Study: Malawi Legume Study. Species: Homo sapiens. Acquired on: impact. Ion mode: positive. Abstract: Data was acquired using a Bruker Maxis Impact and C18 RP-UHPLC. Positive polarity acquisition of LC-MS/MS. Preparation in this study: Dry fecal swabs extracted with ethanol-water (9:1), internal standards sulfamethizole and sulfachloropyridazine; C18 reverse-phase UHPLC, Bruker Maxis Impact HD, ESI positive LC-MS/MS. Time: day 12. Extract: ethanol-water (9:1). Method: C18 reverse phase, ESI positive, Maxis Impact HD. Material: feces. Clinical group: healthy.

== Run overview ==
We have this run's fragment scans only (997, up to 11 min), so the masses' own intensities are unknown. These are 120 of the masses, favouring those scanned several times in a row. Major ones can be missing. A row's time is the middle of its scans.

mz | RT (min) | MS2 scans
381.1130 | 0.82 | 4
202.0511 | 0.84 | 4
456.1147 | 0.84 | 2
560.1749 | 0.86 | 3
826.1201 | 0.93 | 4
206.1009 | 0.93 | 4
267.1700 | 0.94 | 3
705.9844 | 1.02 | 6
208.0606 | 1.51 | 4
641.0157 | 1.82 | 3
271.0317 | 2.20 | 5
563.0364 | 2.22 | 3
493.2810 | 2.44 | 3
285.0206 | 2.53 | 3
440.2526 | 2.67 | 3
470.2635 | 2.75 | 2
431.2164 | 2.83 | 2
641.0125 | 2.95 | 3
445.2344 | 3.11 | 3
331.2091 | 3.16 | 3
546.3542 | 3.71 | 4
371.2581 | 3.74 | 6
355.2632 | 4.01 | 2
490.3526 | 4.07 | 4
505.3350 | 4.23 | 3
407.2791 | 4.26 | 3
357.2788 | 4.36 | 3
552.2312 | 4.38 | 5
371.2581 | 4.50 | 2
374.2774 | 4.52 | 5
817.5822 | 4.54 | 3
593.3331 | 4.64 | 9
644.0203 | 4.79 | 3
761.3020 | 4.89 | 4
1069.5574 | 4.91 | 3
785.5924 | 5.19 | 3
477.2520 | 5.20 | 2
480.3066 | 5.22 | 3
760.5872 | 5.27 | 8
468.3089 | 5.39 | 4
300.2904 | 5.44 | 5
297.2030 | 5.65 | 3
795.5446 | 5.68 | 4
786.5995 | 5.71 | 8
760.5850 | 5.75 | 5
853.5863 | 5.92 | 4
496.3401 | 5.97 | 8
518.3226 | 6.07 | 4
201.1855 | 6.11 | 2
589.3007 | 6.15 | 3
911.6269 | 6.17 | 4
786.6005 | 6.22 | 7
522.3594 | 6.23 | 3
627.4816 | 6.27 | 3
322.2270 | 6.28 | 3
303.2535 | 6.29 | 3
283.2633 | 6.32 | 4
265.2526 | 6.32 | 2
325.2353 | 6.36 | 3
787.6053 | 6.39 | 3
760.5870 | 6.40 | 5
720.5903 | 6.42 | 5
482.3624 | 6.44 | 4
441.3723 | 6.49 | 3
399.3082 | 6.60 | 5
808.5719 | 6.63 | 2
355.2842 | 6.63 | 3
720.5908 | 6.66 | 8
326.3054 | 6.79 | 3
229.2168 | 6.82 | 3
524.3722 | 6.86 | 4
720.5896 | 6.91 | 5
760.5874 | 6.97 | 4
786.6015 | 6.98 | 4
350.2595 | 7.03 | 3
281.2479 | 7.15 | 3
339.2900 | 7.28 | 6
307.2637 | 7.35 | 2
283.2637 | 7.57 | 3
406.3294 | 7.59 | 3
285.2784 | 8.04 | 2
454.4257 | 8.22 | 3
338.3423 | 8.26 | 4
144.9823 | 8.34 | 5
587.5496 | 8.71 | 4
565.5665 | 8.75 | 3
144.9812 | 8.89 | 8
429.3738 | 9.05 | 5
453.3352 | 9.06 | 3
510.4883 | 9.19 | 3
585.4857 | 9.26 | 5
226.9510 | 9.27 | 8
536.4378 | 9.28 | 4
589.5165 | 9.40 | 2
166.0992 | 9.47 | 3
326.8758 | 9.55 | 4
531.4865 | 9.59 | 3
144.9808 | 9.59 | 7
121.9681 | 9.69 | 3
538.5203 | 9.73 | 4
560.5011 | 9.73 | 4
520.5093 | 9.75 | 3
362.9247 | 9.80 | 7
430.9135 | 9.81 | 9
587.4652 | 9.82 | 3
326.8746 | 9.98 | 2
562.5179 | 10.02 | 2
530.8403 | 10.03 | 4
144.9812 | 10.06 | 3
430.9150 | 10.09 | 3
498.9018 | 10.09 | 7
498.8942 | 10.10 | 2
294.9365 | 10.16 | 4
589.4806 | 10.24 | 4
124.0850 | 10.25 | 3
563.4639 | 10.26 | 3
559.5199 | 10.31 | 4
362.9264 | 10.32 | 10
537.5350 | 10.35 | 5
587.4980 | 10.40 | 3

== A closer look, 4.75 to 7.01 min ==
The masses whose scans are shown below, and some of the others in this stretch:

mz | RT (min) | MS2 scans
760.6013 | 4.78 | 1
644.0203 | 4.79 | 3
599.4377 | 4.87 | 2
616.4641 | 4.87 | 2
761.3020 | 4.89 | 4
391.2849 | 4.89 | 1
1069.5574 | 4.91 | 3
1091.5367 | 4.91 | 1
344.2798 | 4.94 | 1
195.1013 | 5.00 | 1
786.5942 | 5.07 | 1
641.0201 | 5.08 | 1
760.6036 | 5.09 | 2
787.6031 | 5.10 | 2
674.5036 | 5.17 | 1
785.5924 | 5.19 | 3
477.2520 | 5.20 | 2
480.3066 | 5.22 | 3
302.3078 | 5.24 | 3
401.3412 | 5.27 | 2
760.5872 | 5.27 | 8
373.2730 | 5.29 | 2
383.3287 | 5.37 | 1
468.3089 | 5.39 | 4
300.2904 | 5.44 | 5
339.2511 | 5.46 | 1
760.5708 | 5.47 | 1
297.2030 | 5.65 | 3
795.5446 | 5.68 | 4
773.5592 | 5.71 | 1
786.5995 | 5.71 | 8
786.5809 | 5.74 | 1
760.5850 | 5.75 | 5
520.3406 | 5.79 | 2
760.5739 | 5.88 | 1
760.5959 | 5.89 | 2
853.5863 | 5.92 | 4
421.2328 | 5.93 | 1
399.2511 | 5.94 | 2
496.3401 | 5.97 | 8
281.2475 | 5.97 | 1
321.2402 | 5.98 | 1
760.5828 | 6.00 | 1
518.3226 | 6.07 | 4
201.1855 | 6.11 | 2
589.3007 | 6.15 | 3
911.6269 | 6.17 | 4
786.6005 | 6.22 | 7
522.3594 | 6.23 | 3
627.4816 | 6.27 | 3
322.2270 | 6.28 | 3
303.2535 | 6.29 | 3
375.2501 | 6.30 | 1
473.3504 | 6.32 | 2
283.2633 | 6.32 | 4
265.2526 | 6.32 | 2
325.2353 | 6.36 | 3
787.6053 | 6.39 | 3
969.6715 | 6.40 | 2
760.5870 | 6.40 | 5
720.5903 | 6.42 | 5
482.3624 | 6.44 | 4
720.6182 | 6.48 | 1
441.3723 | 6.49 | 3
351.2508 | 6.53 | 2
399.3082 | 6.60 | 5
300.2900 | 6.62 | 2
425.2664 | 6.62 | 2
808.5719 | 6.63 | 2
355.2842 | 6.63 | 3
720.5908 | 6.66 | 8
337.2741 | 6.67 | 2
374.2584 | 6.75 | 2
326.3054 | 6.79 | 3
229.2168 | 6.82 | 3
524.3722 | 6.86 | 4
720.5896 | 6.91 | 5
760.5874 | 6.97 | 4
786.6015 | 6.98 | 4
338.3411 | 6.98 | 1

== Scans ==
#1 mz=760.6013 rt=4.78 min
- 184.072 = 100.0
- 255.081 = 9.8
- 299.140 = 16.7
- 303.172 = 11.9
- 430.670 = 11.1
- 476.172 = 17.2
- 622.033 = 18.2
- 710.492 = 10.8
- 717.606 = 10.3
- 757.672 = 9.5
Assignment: No confident formula. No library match.

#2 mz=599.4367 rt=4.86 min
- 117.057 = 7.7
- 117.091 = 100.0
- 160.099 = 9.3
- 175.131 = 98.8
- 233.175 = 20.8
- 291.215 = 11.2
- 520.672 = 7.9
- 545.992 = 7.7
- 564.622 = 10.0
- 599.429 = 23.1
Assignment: [M+H]+ of C30H62O11; best candidate, uncertain: PPG (10), CC(O)COC(C)COC(C)COC(C)COC(C)COC(C)COC(C)COC(C)COC(C)COC(C)CO. (p = 0.52). Likely class: Organooxygen compounds.
Peak formulas, by exact mass: 117.091 = C6H13O2+; 233.175 = C12H25O4+; 291.215 = C15H31O5+
Possible structures for C30H62O11 [M+H]+ (probability): 0.52 PPG (10), CC(O)COC(C)COC(C)COC(C)COC(C)COC(C)COC(C)COC(C)COC(C)COC(C)CO; 0.16 CC(O)COC(C)COC(C)COC(C)COC(C)COCC(C)OCC(C)OCC(C)OCC(C)OCC(C)O; 0.32 other

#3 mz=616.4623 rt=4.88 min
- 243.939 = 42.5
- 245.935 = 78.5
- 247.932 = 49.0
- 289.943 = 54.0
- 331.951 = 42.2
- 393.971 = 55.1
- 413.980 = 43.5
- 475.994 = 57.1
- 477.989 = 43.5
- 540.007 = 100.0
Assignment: Ion formula probably C30H66NO11+. A better scan would help confirm this. Much of the strong signal is not assigned to this ion.

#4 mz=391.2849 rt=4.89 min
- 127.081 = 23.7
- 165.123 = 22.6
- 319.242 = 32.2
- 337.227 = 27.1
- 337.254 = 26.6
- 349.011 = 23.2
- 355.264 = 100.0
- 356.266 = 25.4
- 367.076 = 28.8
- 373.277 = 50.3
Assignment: Likely formula C24H38O4 ([M+H]+, ion C24H39O4+). Much of the strong signal is not assigned to this ion.

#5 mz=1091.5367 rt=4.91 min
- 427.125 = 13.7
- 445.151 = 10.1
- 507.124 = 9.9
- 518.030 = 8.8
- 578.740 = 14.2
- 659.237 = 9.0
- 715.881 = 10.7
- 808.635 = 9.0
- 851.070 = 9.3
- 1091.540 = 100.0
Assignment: Ion formula probably C54H84NaO21+. A better scan would help confirm this.

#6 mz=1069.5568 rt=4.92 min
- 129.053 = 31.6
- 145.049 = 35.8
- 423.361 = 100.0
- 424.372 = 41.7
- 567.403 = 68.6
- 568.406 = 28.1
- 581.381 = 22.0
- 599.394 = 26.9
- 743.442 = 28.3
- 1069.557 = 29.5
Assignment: [M+H]+ of C54H84O21; a weak lead is Soyasaponin bg, CC1=C(O)C(=O)CC(OC2CC(C)(C)CC3C4=CCC5C6(C)CCC(OC7OC(C(=O)O)C(O)C(O)C7OC7OC(CO)C(O)C(O)C7OC7OC(C)C(O)C(O)C7O)C(C)(CO)C6CCC5(C)C4(C)CCC23C)O1 or something close to it. (p = 0.58).
Peak formulas, by exact mass: 145.049 = C6H9O4+; 423.361 = C30H47O+; 599.394 = C36H55O7+; 1069.557 = C54H85O21+ (precursor)

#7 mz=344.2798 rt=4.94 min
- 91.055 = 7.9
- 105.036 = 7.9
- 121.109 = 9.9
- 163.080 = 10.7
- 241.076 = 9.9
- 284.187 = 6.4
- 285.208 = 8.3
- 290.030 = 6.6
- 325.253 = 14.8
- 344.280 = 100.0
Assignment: Ion formula probably C19H38NO4+.

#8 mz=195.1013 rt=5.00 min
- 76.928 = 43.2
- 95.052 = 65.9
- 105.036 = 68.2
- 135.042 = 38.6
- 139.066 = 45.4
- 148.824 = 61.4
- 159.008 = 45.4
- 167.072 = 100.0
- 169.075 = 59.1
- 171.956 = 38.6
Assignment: Ion formula probably C11H15O3+.

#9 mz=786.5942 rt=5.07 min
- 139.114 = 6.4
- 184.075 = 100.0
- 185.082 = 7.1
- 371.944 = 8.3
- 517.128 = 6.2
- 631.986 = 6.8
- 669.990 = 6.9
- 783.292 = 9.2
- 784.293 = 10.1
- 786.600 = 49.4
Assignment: Ion formula probably C44H85NO8P+. A better scan would help confirm this. (p = 0.66).
Peak formulas, by exact mass: 185.082 = C9H13O4+; 786.600 = C44H85NO8P+ (precursor)

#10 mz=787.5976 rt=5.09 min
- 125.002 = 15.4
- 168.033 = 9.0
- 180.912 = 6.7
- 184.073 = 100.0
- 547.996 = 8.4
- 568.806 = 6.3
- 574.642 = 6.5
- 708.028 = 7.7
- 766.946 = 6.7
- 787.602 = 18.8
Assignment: Ion formula probably C43H84N2O8P+.
Peak formulas, by exact mass: 184.073 = C5H15NO4P+; 787.602 = C43H84N2O8P+ (precursor)

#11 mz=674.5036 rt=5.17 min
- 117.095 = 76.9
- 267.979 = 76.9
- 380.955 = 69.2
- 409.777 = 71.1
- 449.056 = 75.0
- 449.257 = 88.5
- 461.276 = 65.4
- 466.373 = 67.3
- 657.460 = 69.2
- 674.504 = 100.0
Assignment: Ion formula probably C33H72NO12+. A better scan would help confirm this. Much of the strong signal is not assigned to this ion.

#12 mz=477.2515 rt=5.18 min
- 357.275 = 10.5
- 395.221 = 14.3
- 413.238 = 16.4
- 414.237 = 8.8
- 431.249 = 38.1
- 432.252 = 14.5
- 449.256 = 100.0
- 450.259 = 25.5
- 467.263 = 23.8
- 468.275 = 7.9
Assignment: Precursor loses CO to 449.256, CH2O2 to 431.249, CH2O2 + H2O to 413.238. No confident formula. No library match.

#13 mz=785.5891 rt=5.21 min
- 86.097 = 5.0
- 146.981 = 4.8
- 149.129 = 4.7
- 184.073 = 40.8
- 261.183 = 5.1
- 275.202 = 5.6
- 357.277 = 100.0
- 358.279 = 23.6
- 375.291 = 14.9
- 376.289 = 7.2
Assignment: By mass alone: 86.097 C5H12N+. No confident formula. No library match.

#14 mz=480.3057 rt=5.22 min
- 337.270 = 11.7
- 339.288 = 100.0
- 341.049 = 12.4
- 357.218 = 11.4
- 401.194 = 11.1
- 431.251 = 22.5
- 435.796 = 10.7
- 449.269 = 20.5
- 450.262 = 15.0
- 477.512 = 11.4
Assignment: Likely formula C23H46NO7P ([M+H]+, ion C23H47NO7P+). (p = 0.75). Likely class: Glycerophospholipids. A better scan would help confirm this.
Peak formulas, by exact mass: 339.288 = C21H39O3+; 449.269 = C22H42O7P+ (loss of CH5N); 450.262 = C21H41NO7P+ (loss of C2H6)

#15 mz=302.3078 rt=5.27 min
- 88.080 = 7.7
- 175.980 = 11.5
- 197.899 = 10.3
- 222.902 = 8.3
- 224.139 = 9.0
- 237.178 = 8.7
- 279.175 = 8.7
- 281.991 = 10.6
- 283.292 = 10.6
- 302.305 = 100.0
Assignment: Ion formula probably C18H40NO2+. A better scan would help confirm this.

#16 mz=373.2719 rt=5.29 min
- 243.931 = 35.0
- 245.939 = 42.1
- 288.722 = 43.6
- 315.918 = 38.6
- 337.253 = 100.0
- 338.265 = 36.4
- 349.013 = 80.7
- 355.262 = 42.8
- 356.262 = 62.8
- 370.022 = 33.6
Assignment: The ion is C24H37O3+. A better scan would help confirm this. Much of the strong signal is not assigned to this ion.

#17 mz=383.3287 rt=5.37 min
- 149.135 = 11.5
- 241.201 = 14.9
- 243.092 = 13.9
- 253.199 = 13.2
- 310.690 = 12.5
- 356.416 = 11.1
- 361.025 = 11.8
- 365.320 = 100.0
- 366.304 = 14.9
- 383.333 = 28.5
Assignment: Ion formula probably C27H43O+. A better scan would help confirm this.

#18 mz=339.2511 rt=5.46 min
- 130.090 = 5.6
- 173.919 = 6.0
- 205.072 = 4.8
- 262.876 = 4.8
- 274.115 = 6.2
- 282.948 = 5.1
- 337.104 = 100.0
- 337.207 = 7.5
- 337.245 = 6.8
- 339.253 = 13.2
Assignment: Ion formula probably C18H36NaO4+. Much of the strong signal is not assigned to this ion.

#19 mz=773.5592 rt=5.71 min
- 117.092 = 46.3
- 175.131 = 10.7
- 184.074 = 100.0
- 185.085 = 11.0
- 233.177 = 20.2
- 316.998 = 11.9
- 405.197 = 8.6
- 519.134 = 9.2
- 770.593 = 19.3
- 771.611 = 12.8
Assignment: Tentatively the lipid SM 40:8;O2 (C45H77N2O6P, [M+H]+). (p = 0.51).
Peak formulas, by exact mass: 117.092 = C6H13O2+; 184.074 = C5H15NO4P+

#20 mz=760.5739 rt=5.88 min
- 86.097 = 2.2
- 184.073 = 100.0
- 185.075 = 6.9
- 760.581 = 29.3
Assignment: Likely the lipid PC 34:2 (C42H80NO8P, [M+H]+). The selected precursor is its M+2 isotope peak. (p = 0.83)

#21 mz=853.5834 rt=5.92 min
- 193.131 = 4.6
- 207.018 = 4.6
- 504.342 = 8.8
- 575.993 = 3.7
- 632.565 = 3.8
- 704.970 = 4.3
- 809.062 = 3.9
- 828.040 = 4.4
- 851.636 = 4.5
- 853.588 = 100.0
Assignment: Ion formula probably C42H86NaO15+. This ion alone may not settle the call.

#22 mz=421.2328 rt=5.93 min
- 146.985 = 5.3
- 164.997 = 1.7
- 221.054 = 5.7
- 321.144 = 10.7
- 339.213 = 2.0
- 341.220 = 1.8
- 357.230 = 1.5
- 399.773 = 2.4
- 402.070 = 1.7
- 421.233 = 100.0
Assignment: [M+Na]+ of C18H39O7P; best candidate, uncertain: Tri(butoxyethyl)phosphate, CCCCOCCOP(=O)(OCCOCCCC)OCCOCCCC. (p = 0.58). Likely class: Organic phosphoric acids and derivatives.
Peak formulas, by exact mass: 146.985 = C4H4O4P+; 221.054 = C6H15NaO5P+; 321.144 = C12H27NaO6P+; 341.220 = C17H35NaO3P+ (loss of CH4O4); 421.233 = C18H39NaO7P+ (precursor)
Possible structures for C18H39O7P [M+Na]+ (probability): 0.63 Tri(butoxyethyl)phosphate, CCCCOCCOP(=O)(OCCOCCCC)OCCOCCCC; 0.37 other

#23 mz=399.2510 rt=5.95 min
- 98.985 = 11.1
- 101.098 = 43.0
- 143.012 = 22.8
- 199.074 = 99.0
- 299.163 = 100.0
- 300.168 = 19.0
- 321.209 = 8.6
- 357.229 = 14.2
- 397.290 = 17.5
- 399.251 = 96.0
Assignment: Appears at about the same time as scan 22, and together they fit one molecule, C18H39O7P, as [M+Na]+ there and [M+H]+ here. [M+H]+ of C18H39O7P, probably Tri(butoxyethyl)phosphate, CCCCOCCOP(=O)(OCCOCCCC)OCCOCCCC. (p = 0.90). Likely class: Organic phosphoric acids and derivatives.
Peak formulas, by exact mass: 98.985 = H4O4P+; 299.163 = C12H28O6P+; 399.251 = C18H40O7P+ (precursor)
Possible structures for C18H39O7P [M+H]+ (probability): 0.90 Tri(butoxyethyl)phosphate, CCCCOCCOP(=O)(OCCOCCCC)OCCOCCCC; 0.10 other

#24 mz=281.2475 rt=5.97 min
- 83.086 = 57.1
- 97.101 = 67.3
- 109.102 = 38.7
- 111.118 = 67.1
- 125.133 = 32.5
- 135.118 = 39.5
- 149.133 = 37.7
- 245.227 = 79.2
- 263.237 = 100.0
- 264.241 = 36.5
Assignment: Likely formula C18H32O2 ([M+H]+, ion C18H33O2+). (p = 0.83). Likely class: Fatty Acyls.
Peak formulas, by exact mass: 83.086 = C6H11+; 97.101 = C7H13+; 109.102 = C8H13+; 111.118 = C8H15+; 125.133 = C9H17+; 135.118 = C10H15+; 149.133 = C11H17+; 245.227 = C18H29+ (loss of 2 H2O); 263.237 = C18H31O+ (loss of H2O)

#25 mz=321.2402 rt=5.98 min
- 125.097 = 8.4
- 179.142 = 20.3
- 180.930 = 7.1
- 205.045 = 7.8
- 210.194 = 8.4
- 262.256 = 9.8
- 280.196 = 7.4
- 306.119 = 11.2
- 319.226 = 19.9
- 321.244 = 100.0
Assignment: Ion formula probably C20H33O3+. A better scan would help confirm this.

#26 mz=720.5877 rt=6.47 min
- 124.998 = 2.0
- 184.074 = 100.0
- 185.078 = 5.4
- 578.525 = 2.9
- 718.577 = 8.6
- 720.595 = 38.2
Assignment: Lipid: PC O-32:0 (C40H82NO7P, [M+H]+). Sum composition; the individual chains are not resolved.
Peak formulas, by exact mass: 184.074 = C5H15NO4P+; 720.595 = C40H83NO7P+ (precursor)

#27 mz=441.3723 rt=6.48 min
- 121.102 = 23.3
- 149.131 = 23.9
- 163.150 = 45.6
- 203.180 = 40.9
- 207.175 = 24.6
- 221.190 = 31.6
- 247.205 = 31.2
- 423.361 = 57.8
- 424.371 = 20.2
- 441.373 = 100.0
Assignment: The ion is C30H49O2+. (p = 1.00). Likely class: Prenol lipids.
Peak formulas, by exact mass: 121.102 = C9H13+; 203.180 = C15H23+; 207.175 = C14H23O+; 221.190 = C15H25O+; 247.205 = C17H27O+; 423.361 = C30H47O+ (loss of H2O); 441.373 = C30H49O2+ (precursor)

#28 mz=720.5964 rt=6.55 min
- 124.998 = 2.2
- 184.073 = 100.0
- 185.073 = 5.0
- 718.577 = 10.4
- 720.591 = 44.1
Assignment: Lipid PC O-32:0 (C40H82NO7P, [M+H]+); chains and positions are not fixed. (p = 0.91).
Peak formulas, by exact mass: 184.073 = C5H15NO4P+; 720.591 = C40H83NO7P+ (precursor)

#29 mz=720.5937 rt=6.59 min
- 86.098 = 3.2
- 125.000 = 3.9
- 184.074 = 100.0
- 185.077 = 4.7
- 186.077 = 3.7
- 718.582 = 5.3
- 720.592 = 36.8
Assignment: Level 3: PC O-32:0 | C40H82NO7P | [M+H]+. Sum composition; the individual chains are not resolved.
Peak formulas, by exact mass: 184.074 = C5H15NO4P+; 720.592 = C40H83NO7P+ (precursor)

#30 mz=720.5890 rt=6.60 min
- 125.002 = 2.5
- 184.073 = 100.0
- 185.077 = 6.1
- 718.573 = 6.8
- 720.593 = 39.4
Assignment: Level 3: PC O-32:0 | C40H82NO7P | [M+H]+. Only the total of carbons and double bonds is known.
Peak formulas, by exact mass: 184.073 = C5H15NO4P+; 720.593 = C40H83NO7P+ (precursor)

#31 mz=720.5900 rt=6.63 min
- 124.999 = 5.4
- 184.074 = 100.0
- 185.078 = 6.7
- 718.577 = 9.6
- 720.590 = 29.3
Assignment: Lipid: PC O-32:0 (C40H82NO7P, [M+H]+).
Peak formulas, by exact mass: 124.999 = C2H6O4P+; 184.074 = C5H15NO4P+; 720.590 = C40H83NO7P+ (precursor)

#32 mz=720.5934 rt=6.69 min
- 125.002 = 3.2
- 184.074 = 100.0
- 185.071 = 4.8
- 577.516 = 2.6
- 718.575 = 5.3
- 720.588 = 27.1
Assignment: ether phosphatidylcholine; PC O-32:0; C40H82NO7P; [M+H]+. Only the total of carbons and double bonds is known.
Peak formulas, by exact mass: 184.074 = C5H15NO4P+; 720.588 = C40H83NO7P+ (precursor)

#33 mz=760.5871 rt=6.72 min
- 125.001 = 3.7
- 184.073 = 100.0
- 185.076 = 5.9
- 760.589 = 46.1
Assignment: Likely formula C42H82NO8P ([M+H]+, ion C42H83NO8P+). (p = 0.98). Likely class: Glycerophospholipids.
Peak formulas, by exact mass: 184.073 = C5H15NO4P+; 760.589 = C42H83NO8P+ (precursor)

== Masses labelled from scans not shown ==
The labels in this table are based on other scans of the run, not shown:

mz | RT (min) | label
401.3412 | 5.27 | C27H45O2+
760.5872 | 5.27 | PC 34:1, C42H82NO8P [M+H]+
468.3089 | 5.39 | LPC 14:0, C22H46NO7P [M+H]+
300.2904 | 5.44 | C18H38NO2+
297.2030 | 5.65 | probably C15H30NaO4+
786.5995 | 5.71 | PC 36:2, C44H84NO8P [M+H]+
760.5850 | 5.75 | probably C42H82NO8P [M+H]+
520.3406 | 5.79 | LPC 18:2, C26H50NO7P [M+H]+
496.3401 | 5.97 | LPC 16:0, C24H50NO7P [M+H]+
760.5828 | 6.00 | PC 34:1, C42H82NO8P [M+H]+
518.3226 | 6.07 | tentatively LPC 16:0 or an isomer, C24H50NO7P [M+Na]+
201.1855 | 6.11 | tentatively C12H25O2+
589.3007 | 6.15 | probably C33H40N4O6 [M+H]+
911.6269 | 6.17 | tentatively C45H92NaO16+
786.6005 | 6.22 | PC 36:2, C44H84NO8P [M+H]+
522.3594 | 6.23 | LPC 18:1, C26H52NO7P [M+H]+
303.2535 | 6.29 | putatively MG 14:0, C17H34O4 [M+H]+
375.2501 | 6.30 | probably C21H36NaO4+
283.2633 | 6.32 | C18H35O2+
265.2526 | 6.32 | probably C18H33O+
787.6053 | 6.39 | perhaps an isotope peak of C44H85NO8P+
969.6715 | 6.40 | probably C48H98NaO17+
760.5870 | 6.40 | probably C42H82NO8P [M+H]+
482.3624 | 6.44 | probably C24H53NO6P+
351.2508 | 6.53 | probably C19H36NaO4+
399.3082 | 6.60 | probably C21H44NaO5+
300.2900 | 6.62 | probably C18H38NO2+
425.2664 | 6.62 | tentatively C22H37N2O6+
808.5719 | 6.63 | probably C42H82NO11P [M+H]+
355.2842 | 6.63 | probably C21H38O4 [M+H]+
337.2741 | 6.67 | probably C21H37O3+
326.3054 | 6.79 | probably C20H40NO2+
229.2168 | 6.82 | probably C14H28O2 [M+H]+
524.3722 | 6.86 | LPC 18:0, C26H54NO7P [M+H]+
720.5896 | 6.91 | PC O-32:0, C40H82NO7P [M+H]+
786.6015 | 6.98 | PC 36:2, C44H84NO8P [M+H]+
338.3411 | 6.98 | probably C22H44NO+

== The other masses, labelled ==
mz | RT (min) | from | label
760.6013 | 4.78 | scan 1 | unassigned
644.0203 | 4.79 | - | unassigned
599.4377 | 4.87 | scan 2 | tentatively PPG (10), C30H62O11 [M+H]+, usually a lab contaminant
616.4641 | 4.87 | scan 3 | tentatively C30H66NO11+ (the spectrum may be mixed)
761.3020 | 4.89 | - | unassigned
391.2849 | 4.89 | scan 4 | probably C24H38O4 [M+H]+ (the spectrum may be mixed)
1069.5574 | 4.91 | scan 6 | tentatively Soyasaponin bg or an isomer, C54H84O21 [M+H]+
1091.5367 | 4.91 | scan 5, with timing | probably [M+Na]+ of the molecule that gives 1069.5574 (tentatively Soyasaponin bg or an isomer)
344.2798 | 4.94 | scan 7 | tentatively C19H38NO4+
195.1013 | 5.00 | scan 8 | tentatively C11H15O3+
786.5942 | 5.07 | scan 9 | tentatively C44H85NO8P+
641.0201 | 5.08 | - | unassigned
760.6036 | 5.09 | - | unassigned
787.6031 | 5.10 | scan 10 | tentatively C43H84N2O8P+
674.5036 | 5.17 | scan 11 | tentatively C33H72NO12+ (the spectrum may be mixed)
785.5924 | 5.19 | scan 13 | unassigned
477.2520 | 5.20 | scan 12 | unassigned
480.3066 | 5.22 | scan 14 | probably C23H46NO7P [M+H]+
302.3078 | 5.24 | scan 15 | tentatively C18H40NO2+
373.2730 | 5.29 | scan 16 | probably C24H37O3+ (the spectrum may be mixed)
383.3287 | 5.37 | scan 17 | tentatively C27H43O+
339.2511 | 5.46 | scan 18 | tentatively C18H36NaO4+ (the spectrum may be mixed)
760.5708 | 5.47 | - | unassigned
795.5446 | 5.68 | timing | probably [M+Na]+ of the molecule that gives 773.5592 (tentatively SM 40:8;O2)
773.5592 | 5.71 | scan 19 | tentatively SM 40:8;O2, C45H77N2O6P [M+H]+
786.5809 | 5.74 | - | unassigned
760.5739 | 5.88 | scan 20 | perhaps an isotope peak of C42H81NO8P+
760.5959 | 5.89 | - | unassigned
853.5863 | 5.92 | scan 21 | tentatively C42H86NaO15+
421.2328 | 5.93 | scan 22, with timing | probably [M+Na]+ of the molecule that gives 399.2511 (likely Tri(butoxyethyl)phosphate), usually a lab contaminant
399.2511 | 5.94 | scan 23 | likely Tri(butoxyethyl)phosphate, C18H39O7P [M+H]+, usually a lab contaminant
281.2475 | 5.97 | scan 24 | probably C18H32O2 [M+H]+
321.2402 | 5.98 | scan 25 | tentatively C20H33O3+
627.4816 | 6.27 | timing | probably [2M+Na]+ of the molecule that gives 303.2535 (putatively MG 14:0)
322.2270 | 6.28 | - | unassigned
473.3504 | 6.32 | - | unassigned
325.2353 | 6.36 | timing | probably [M+Na]+ of the molecule that gives 303.2535 (putatively MG 14:0)
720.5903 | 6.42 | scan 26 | PC O-32:0, C40H82NO7P [M+H]+
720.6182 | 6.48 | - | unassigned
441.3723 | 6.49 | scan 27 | C30H49O2+
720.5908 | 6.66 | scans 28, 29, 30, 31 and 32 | PC O-32:0, C40H82NO7P [M+H]+
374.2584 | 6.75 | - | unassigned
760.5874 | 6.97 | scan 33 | probably C42H82NO8P [M+H]+

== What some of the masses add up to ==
- At 4.91 min, 2 masses probably come from one molecule, tentatively Soyasaponin bg or an isomer (C54H84O21): 1069.5574 [M+H]+ and 1091.5367 [M+Na]+.
- At 5.71 min, 2 masses probably come from one molecule, tentatively SM 40:8;O2 (C45H77N2O6P): 773.5592 [M+H]+ and 795.5446 [M+Na]+.
- At 5.94 min, 2 masses probably come from one molecule, likely Tri(butoxyethyl)phosphate (C18H39O7P), usually a lab contaminant: 399.2511 [M+H]+ and 421.2328 [M+Na]+.
- At 6.29 min, 3 masses probably come from one molecule, putatively MG 14:0 (C17H34O4): 303.2535 [M+H]+, 325.2353 [M+Na]+ and 627.4816 [2M+Na]+.